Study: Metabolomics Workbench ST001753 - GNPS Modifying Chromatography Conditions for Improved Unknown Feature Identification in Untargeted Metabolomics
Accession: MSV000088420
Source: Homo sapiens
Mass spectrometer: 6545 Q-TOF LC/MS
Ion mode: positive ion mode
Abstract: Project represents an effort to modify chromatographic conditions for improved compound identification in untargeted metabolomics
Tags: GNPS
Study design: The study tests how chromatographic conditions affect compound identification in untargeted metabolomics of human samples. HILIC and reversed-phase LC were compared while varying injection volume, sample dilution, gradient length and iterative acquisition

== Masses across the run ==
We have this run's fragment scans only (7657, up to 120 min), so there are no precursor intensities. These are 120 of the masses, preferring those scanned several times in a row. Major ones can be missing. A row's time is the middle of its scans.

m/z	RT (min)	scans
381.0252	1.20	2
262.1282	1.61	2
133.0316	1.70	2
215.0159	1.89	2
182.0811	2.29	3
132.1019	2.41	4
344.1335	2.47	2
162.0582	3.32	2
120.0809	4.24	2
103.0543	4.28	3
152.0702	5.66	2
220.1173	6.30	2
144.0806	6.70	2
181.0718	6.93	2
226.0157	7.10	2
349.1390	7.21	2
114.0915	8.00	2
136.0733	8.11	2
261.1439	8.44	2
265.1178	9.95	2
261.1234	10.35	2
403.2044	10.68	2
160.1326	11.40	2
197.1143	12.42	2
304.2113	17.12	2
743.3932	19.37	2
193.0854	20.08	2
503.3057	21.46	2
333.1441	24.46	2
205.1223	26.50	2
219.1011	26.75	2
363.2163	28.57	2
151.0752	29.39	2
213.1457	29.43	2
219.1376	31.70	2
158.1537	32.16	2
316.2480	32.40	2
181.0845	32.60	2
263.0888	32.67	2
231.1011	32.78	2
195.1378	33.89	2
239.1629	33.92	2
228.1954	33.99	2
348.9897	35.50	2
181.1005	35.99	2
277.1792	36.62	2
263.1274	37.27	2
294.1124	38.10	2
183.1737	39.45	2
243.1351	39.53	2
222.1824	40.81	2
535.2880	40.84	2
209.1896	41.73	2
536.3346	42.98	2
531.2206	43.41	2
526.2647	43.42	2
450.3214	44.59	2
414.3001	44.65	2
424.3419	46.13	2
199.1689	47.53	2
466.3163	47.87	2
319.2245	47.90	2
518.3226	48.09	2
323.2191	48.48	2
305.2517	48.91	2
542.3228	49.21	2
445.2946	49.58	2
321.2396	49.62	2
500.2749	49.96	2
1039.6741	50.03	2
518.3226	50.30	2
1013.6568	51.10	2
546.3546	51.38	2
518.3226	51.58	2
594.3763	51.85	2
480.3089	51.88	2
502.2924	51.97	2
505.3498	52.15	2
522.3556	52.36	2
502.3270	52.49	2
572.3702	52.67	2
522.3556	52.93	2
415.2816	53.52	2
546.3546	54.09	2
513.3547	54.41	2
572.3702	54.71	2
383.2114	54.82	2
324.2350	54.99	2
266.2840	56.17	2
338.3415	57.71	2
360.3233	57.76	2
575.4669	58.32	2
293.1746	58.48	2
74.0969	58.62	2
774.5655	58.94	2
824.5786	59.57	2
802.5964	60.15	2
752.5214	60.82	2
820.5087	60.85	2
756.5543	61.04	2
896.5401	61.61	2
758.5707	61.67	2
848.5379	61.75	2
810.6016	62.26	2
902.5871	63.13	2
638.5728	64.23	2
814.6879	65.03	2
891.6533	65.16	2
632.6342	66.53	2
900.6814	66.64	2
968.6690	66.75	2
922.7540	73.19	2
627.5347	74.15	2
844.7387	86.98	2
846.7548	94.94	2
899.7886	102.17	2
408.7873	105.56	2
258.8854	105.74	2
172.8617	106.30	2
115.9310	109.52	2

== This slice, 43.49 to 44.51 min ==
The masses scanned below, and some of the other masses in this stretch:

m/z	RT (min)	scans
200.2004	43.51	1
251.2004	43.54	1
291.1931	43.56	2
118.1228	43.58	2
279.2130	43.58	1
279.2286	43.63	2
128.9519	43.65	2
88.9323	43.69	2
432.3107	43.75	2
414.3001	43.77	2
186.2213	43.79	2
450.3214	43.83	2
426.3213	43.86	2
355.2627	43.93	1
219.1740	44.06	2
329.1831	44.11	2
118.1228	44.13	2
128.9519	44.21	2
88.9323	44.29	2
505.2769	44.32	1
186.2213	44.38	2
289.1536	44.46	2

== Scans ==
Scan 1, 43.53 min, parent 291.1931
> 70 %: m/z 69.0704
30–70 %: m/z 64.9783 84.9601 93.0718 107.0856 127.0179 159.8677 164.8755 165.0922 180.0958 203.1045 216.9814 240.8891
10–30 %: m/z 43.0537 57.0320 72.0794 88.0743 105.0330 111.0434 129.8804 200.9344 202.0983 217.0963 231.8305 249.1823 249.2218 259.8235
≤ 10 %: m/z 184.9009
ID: Neutral losses: C2H2O to 249.1823. Low-mass fragments fit 107.0856 C8H11+, 69.0704 C5H9+, 43.0537 C3H7+.

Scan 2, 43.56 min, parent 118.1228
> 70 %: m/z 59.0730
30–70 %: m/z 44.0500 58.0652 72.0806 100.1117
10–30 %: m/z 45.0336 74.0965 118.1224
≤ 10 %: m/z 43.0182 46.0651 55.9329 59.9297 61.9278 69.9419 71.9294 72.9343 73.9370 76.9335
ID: Likely N,N-Diethylethanolamine, CCN(CC)CCO (C6H15NO, [M+H]+). (p = 0.80).
Possible structures for C6H15NO [M+H]+ (probability):
  N,N-Diethylethanolamine, CCN(CC)CCO 80%
  other 20%
Assigned peaks:
  m/z 44.0500 C2H6N+
  m/z 45.0336 C2H5O+
  m/z 46.0651 C2H8N+
  m/z 58.0652 C3H8N+
  m/z 72.0806 C4H10N+
  m/z 74.0965 C4H12N+
  m/z 100.1117 C6H14N+
  m/z 118.1224 precursor

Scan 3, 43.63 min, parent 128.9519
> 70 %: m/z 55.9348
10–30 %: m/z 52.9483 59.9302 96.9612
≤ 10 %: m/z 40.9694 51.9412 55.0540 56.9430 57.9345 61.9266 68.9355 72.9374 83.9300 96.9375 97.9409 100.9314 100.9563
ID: Reads as inorganic or metal-containing ion. (p = 0.80)

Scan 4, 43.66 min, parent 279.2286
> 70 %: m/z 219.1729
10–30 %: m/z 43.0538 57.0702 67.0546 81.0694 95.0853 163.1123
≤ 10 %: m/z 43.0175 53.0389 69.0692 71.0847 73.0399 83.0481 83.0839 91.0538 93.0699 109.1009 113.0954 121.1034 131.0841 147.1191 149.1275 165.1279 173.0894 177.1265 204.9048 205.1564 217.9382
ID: Best ion formula, uncertain: C16H32NaO2+. Another ion of the same compound would help confirm this.

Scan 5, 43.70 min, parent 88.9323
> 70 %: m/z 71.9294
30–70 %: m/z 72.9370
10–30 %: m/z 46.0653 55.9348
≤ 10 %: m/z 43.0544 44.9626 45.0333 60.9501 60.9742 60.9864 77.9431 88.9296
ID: Reads as inorganic or metal-containing ion. (p = 0.80)

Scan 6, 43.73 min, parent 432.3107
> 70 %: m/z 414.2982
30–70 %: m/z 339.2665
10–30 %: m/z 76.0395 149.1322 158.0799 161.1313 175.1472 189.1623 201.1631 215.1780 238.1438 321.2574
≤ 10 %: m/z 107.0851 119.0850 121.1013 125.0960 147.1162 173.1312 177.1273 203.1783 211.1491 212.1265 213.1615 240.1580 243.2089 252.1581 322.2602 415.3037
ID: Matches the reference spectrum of Glycoursodeoxycholic acid. Formula C26H43NO5, ion [M+H-H2O]+, structure CC(CCC(=O)NCC(=O)O)C1CCC2C3C(O)CC4CC(O)CCC4(C)C3CCC12C.
Assigned peaks:
  m/z 76.0395 C2H6NO2+
  m/z 107.0851 C8H11+
  m/z 119.0850 C9H11+
  m/z 121.1013 C9H13+
  m/z 147.1162 C11H15+
  m/z 149.1322 C11H17+
  m/z 158.0799 C7H12NO3+ (*C(C)CCC(=O)NCC(=O)O)
  m/z 161.1313 C12H17+
  m/z 173.1312 C13H17+
  m/z 175.1472 C13H19+
  m/z 177.1273 C12H17O+
  m/z 189.1623 C14H21+
  m/z 201.1631 C15H21+
  m/z 203.1783 C15H23+
  m/z 215.1780 C16H23+
  m/z 238.1438 C13H20NO3+
  m/z 243.2089 C18H27+
  m/z 252.1581 C14H22NO3+
  m/z 321.2574 C24H33+
  m/z 339.2665 C24H35O+
  m/z 414.2982 C26H40NO3+

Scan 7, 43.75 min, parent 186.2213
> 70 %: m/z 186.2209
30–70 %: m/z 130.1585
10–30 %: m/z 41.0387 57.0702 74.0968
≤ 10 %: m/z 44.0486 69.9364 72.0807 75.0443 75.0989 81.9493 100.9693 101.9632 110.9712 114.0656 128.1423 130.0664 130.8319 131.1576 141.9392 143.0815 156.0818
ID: Composition C12H28N+; not identified further. (p = 1.00).
Assigned peaks:
  m/z 41.0387 C3H5+
  m/z 44.0486 C2H6N+
  m/z 57.0702 C4H9+
  m/z 72.0807 C4H10N+
  m/z 74.0968 C4H12N+
  m/z 128.1423 C8H18N+
  m/z 130.1585 C8H20N+
  m/z 186.2209 precursor

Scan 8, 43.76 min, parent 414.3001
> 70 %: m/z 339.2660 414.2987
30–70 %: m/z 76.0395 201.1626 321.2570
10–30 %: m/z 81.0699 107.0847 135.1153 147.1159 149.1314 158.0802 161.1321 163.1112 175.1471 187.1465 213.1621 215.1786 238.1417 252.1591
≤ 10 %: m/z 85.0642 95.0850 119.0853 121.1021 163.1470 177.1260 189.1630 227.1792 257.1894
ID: Appears at about the same time as scan 6, and the two masses fit one molecule, C26H43NO5, as [M+H-H2O]+ there and [M+H-2H2O]+ here. That would make the ion C26H40NO3+.
Assigned peaks:
  m/z 76.0395 C2H6NO2+
  m/z 81.0699 C6H9+
  m/z 85.0642 C5H9O+
  m/z 95.0850 C7H11+
  m/z 107.0847 C8H11+
  m/z 119.0853 C9H11+
  m/z 147.1159 C11H15+
  m/z 149.1314 C11H17+
  m/z 158.0802 C7H12NO3+
  m/z 161.1321 C12H17+
  m/z 163.1112 C11H15O+
  m/z 163.1470 C12H19+
  m/z 175.1471 C13H19+
  m/z 177.1260 C12H17O+
  m/z 189.1630 C14H21+
  m/z 201.1626 C15H21+
  m/z 215.1786 C16H23+
  m/z 227.1792 C17H23+
  m/z 252.1591 C14H22NO3+
  m/z 257.1894 C18H25O+
  m/z 321.2570 C24H33+
  m/z 339.2660 C24H35O+
  m/z 414.2987 precursor

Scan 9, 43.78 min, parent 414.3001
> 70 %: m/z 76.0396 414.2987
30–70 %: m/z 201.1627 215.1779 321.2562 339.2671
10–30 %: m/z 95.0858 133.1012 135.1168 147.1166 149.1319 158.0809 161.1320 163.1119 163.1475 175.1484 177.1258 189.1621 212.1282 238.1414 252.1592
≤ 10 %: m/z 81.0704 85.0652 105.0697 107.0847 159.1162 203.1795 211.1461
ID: Comes out with scan 6, and the two masses fit one molecule, C26H43NO5, as [M+H-H2O]+ there and [M+H-2H2O]+ here. So this ion is probably C26H40NO3+.
Assigned peaks:
  m/z 76.0396 C2H6NO2+
  m/z 81.0704 C6H9+
  m/z 85.0652 C5H9O+
  m/z 95.0858 C7H11+
  m/z 105.0697 C8H9+
  m/z 107.0847 C8H11+
  m/z 133.1012 C10H13+
  m/z 135.1168 C10H15+
  m/z 147.1166 C11H15+
  m/z 149.1319 C11H17+
  m/z 158.0809 C7H12NO3+
  m/z 159.1162 C12H15+
  m/z 161.1320 C12H17+
  m/z 163.1119 C11H15O+
  m/z 163.1475 C12H19+
  m/z 175.1484 C13H19+
  m/z 201.1627 C15H21+
  m/z 203.1795 C15H23+
  m/z 212.1282 C11H18NO3+
  m/z 215.1779 C16H23+
  m/z 252.1592 C14H22NO3+
  m/z 321.2562 C24H33+
  m/z 339.2671 C24H35O+
  m/z 414.2987 precursor

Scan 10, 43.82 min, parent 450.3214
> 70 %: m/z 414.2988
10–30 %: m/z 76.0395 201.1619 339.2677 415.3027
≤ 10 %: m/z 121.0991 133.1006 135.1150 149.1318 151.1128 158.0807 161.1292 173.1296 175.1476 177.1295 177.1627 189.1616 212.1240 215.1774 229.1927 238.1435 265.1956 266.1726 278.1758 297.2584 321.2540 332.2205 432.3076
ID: Comes out with scan 6, and together they fit one molecule, C26H43NO5, as [M+H-H2O]+ there and [M+H]+ here. C26H43NO5, [M+H]+: Glycoursodeoxycholic acid or an isomer (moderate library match). C12CCC3(C)C(C(C)CCC(=O)NCC(=O)O)CCC3C1C(O)CC1CC(O)CCC12C The spectrum does not separate it from glycodeoxycholic acid (CC(CCC(=O)NCC(=O)O)C1CCC2C3CCC4CC(O)CCC4(C)C3CC(O)C12C).
Assigned peaks:
  m/z 76.0395 C2H6NO2+
  m/z 149.1318 C11H17+
  m/z 158.0807 C7H12NO3+
  m/z 175.1476 C13H19+
  m/z 238.1435 C13H20NO3+
  m/z 339.2677 C24H35O+
  m/z 414.2988 C26H40NO3+
  m/z 432.3076 C26H42NO4+

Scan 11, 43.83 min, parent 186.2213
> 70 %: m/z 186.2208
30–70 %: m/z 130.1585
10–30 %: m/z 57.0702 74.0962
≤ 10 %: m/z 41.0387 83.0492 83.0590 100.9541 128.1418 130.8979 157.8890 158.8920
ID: Composition C12H28N+; not identified further. (p = 1.00).
Assigned peaks:
  m/z 41.0387 C3H5+
  m/z 57.0702 C4H9+
  m/z 74.0962 C4H12N+
  m/z 130.1585 C8H20N+
  m/z 186.2208 precursor

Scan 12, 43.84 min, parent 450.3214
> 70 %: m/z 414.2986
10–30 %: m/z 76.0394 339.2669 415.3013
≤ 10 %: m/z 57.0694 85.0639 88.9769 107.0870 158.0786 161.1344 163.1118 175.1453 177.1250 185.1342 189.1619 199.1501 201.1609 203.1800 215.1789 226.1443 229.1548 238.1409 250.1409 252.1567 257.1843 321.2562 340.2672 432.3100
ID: Elutes with scan 6, and together they fit one molecule, C26H43NO5, as [M+H-H2O]+ there and [M+H]+ here. [M+H]+ of C26H43NO5: Glycoursodeoxycholic acid, CC(CCC(=O)NCC(=O)O)C1CCC2C3C(O)CC4CC(O)CCC4(C)C3CCC12C, or an isomer much like it. (p = 0.95).
Assigned peaks:
  m/z 76.0394 C2H6NO2+
  m/z 85.0639 C5H9O+
  m/z 215.1789 C16H23+
  m/z 321.2562 C24H33+
  m/z 339.2669 C24H35O+
  m/z 414.2986 C26H40NO3+

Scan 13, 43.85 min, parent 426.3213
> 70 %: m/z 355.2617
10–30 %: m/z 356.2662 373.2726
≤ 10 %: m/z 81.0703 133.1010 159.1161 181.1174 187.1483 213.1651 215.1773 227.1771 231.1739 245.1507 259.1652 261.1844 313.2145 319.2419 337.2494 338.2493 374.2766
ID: Level 2: cholic acid | C24H40O5 | [M+NH4]+ | CC(CCC(=O)O)C1CCC2C3C(O)CC4CC(O)CCC4(C)C3CC(O)C12C A positional isomer or stereoisomer could give the same spectrum.
Assigned peaks:
  m/z 81.0703 C6H9+
  m/z 133.1010 C10H13+
  m/z 159.1161 C12H15+
  m/z 313.2145 C21H29O2+
  m/z 355.2617 C24H35O2+
  m/z 373.2726 C24H37O3+

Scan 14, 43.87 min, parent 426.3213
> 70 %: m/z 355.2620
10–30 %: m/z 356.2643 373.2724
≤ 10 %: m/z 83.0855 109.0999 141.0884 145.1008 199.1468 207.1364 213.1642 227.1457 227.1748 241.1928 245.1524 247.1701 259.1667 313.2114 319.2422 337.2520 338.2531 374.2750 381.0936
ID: C24H40O5, seen as [M+NH4]+. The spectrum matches cholic acid, CC(CCC(=O)O)C1CCC2C3C(O)CC4CC(O)CCC4(C)C3CC(O)C12C (MSI level 2).
Assigned peaks:
  m/z 145.1008 C11H13+
  m/z 207.1364 C13H19O2+
  m/z 213.1642 C16H21+
  m/z 337.2520 C24H33O+
  m/z 355.2620 C24H35O2+
  m/z 373.2724 C24H37O3+

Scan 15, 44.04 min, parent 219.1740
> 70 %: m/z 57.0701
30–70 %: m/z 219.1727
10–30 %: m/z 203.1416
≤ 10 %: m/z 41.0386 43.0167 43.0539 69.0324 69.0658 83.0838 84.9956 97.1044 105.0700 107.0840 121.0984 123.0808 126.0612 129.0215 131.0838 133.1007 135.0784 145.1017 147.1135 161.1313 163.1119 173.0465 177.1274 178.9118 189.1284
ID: Composition C15H23O+; not identified further. (p = 1.00).
Possible structures for C15H22O [M+H]+ (probability):
  C=C1C=C(C(C)(C)C)C(=O)C(C(C)(C)C)=C1 17%
  3,5-Di-tert-butylbenzaldehyde, CC(C)(C)c1cc(C=O)cc(C(C)(C)C)c1 5%
  other 78%
Assigned peaks:
  m/z 41.0386 C3H5+
  m/z 57.0701 C4H9+
  m/z 123.0808 C8H11O+
  m/z 133.1007 C10H13+
  m/z 161.1313 C12H17+
  m/z 163.1119 C11H15O+
  m/z 177.1274 C12H17O+
  m/z 203.1416 C14H19O+
  m/z 219.1727 precursor

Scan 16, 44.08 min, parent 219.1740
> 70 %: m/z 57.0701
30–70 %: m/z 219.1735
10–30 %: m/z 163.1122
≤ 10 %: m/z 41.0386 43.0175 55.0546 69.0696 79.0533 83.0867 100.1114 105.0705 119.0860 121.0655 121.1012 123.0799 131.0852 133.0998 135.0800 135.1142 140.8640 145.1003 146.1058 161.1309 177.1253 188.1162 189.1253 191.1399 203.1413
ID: Composition C15H23O+; not identified further. (p = 1.00).
Possible structures for C15H22O [M+H]+ (probability):
  C=C1C=C(C(C)(C)C)C(=O)C(C(C)(C)C)=C1 17%
  3,5-Di-tert-butylbenzaldehyde, CC(C)(C)c1cc(C=O)cc(C(C)(C)C)c1 5%
  other 78%
Assigned peaks:
  m/z 41.0386 C3H5+
  m/z 57.0701 C4H9+
  m/z 105.0705 C8H9+
  m/z 135.0800 C9H11O+
  m/z 145.1003 C11H13+
  m/z 163.1122 C11H15O+
  m/z 219.1735 precursor

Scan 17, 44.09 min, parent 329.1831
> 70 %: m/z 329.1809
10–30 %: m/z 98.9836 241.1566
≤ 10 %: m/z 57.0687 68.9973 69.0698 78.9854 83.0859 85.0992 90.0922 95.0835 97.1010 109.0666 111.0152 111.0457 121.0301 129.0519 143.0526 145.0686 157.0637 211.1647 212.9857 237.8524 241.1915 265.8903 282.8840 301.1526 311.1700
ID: Neutral losses: C2H4 to 301.1526. Low-mass fragments fit 97.1010 C7H13+, 83.0859 C6H11+, 69.0698 C5H9+.

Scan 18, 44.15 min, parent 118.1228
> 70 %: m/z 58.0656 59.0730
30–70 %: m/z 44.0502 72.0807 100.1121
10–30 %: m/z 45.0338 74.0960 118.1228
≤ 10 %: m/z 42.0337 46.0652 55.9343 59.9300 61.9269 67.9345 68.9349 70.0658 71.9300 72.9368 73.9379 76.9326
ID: Likely N,N-Diethylethanolamine, CCN(CC)CCO (C6H15NO, [M+H]+). (p = 0.80).
Possible structures for C6H15NO [M+H]+ (probability):
  N,N-Diethylethanolamine, CCN(CC)CCO 80%
  other 20%
Assigned peaks:
  m/z 44.0502 C2H6N+
  m/z 45.0338 C2H5O+
  m/z 46.0652 C2H8N+
  m/z 58.0656 C3H8N+
  m/z 72.0807 C4H10N+
  m/z 74.0960 C4H12N+
  m/z 100.1121 C6H14N+
  m/z 118.1228 precursor

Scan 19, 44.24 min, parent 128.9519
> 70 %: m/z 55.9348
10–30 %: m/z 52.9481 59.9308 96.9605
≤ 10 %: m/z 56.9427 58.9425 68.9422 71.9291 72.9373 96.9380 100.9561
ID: Reads as inorganic or metal-containing ion. (p = 0.80)

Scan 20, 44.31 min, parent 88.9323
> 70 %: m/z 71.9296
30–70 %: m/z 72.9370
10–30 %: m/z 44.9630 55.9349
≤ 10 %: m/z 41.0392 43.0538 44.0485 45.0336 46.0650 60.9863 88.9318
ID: Reads as inorganic or metal-containing ion. (p = 0.80)

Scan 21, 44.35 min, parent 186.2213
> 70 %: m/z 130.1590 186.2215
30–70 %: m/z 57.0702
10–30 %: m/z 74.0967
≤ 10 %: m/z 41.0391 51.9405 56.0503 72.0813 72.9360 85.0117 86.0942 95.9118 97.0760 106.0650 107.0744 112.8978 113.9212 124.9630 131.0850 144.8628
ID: Composition C12H28N+; not identified further. (p = 1.00). Class: Organonitrogen compounds.
Assigned peaks:
  m/z 41.0391 C3H5+
  m/z 57.0702 C4H9+
  m/z 74.0967 C4H12N+
  m/z 130.1590 C8H20N+
  m/z 186.2215 precursor

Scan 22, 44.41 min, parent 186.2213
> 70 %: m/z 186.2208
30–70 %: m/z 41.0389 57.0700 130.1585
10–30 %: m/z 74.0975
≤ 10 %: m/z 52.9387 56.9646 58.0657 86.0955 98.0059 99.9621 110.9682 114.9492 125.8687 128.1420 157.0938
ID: Composition C12H28N+; not identified further. (p = 1.00).
Assigned peaks:
  m/z 41.0389 C3H5+
  m/z 57.0700 C4H9+
  m/z 58.0657 C3H8N+
  m/z 130.1585 C8H20N+
  m/z 186.2208 precursor

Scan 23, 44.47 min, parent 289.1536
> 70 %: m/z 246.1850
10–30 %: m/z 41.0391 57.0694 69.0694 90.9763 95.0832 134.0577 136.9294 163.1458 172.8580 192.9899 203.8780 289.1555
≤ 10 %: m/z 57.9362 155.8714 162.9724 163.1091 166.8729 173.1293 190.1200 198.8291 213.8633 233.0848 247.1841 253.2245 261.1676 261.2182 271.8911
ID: Low-mass fragments fit 69.0694 C5H9+, 57.0694 C4H9+, 41.0391 C3H5+.

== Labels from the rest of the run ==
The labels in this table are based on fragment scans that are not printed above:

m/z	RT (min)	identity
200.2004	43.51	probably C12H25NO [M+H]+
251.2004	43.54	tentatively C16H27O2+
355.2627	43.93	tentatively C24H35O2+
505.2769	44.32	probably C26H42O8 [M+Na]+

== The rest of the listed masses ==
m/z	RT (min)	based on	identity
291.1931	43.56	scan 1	unknown
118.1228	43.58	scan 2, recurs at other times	likely N,N-Diethylethanolamine, C6H15NO [M+H]+, usually a lab contaminant (perhaps background, or a peak's tail)
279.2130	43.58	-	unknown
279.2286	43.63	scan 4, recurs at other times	tentatively C16H32NaO2+ (perhaps background, or a peak's tail)
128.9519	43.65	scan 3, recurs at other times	probably an inorganic or metal-containing ion (perhaps background, or a peak's tail)
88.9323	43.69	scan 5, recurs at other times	probably an inorganic or metal-containing ion (perhaps background, or a peak's tail)
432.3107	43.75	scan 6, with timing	probably [M+H-H2O]+ of the molecule that gives 450.3214 (Glycoursodeoxycholic acid or an isomer)
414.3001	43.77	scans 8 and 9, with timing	probably [M+H-2H2O]+ of the molecule that gives 450.3214 (Glycoursodeoxycholic acid or an isomer)
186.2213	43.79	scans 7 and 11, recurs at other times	C12H28N+ (perhaps background, or a peak's tail)
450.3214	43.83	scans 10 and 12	Glycoursodeoxycholic acid or an isomer, C26H43NO5 [M+H]+
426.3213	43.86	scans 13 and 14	putatively cholic acid, C24H40O5 [M+NH4]+
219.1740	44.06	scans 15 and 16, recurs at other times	C15H23O+ (perhaps background, or a peak's tail)
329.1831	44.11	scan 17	unknown
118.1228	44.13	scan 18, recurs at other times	likely N,N-Diethylethanolamine, C6H15NO [M+H]+, usually a lab contaminant (perhaps background, or a peak's tail)
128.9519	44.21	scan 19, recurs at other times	probably an inorganic or metal-containing ion (perhaps background, or a peak's tail)
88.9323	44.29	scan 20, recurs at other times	probably an inorganic or metal-containing ion (perhaps background, or a peak's tail)
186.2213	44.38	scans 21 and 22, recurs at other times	C12H28N+ (perhaps background, or a peak's tail)
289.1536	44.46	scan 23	unknown

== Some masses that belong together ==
- At 43.83 min, 3 masses probably come from one molecule, Glycoursodeoxycholic acid or an isomer (C26H43NO5): 450.3214 [M+H]+, 432.3107 [M+H-H2O]+ and 414.3001 [M+H-2H2O]+.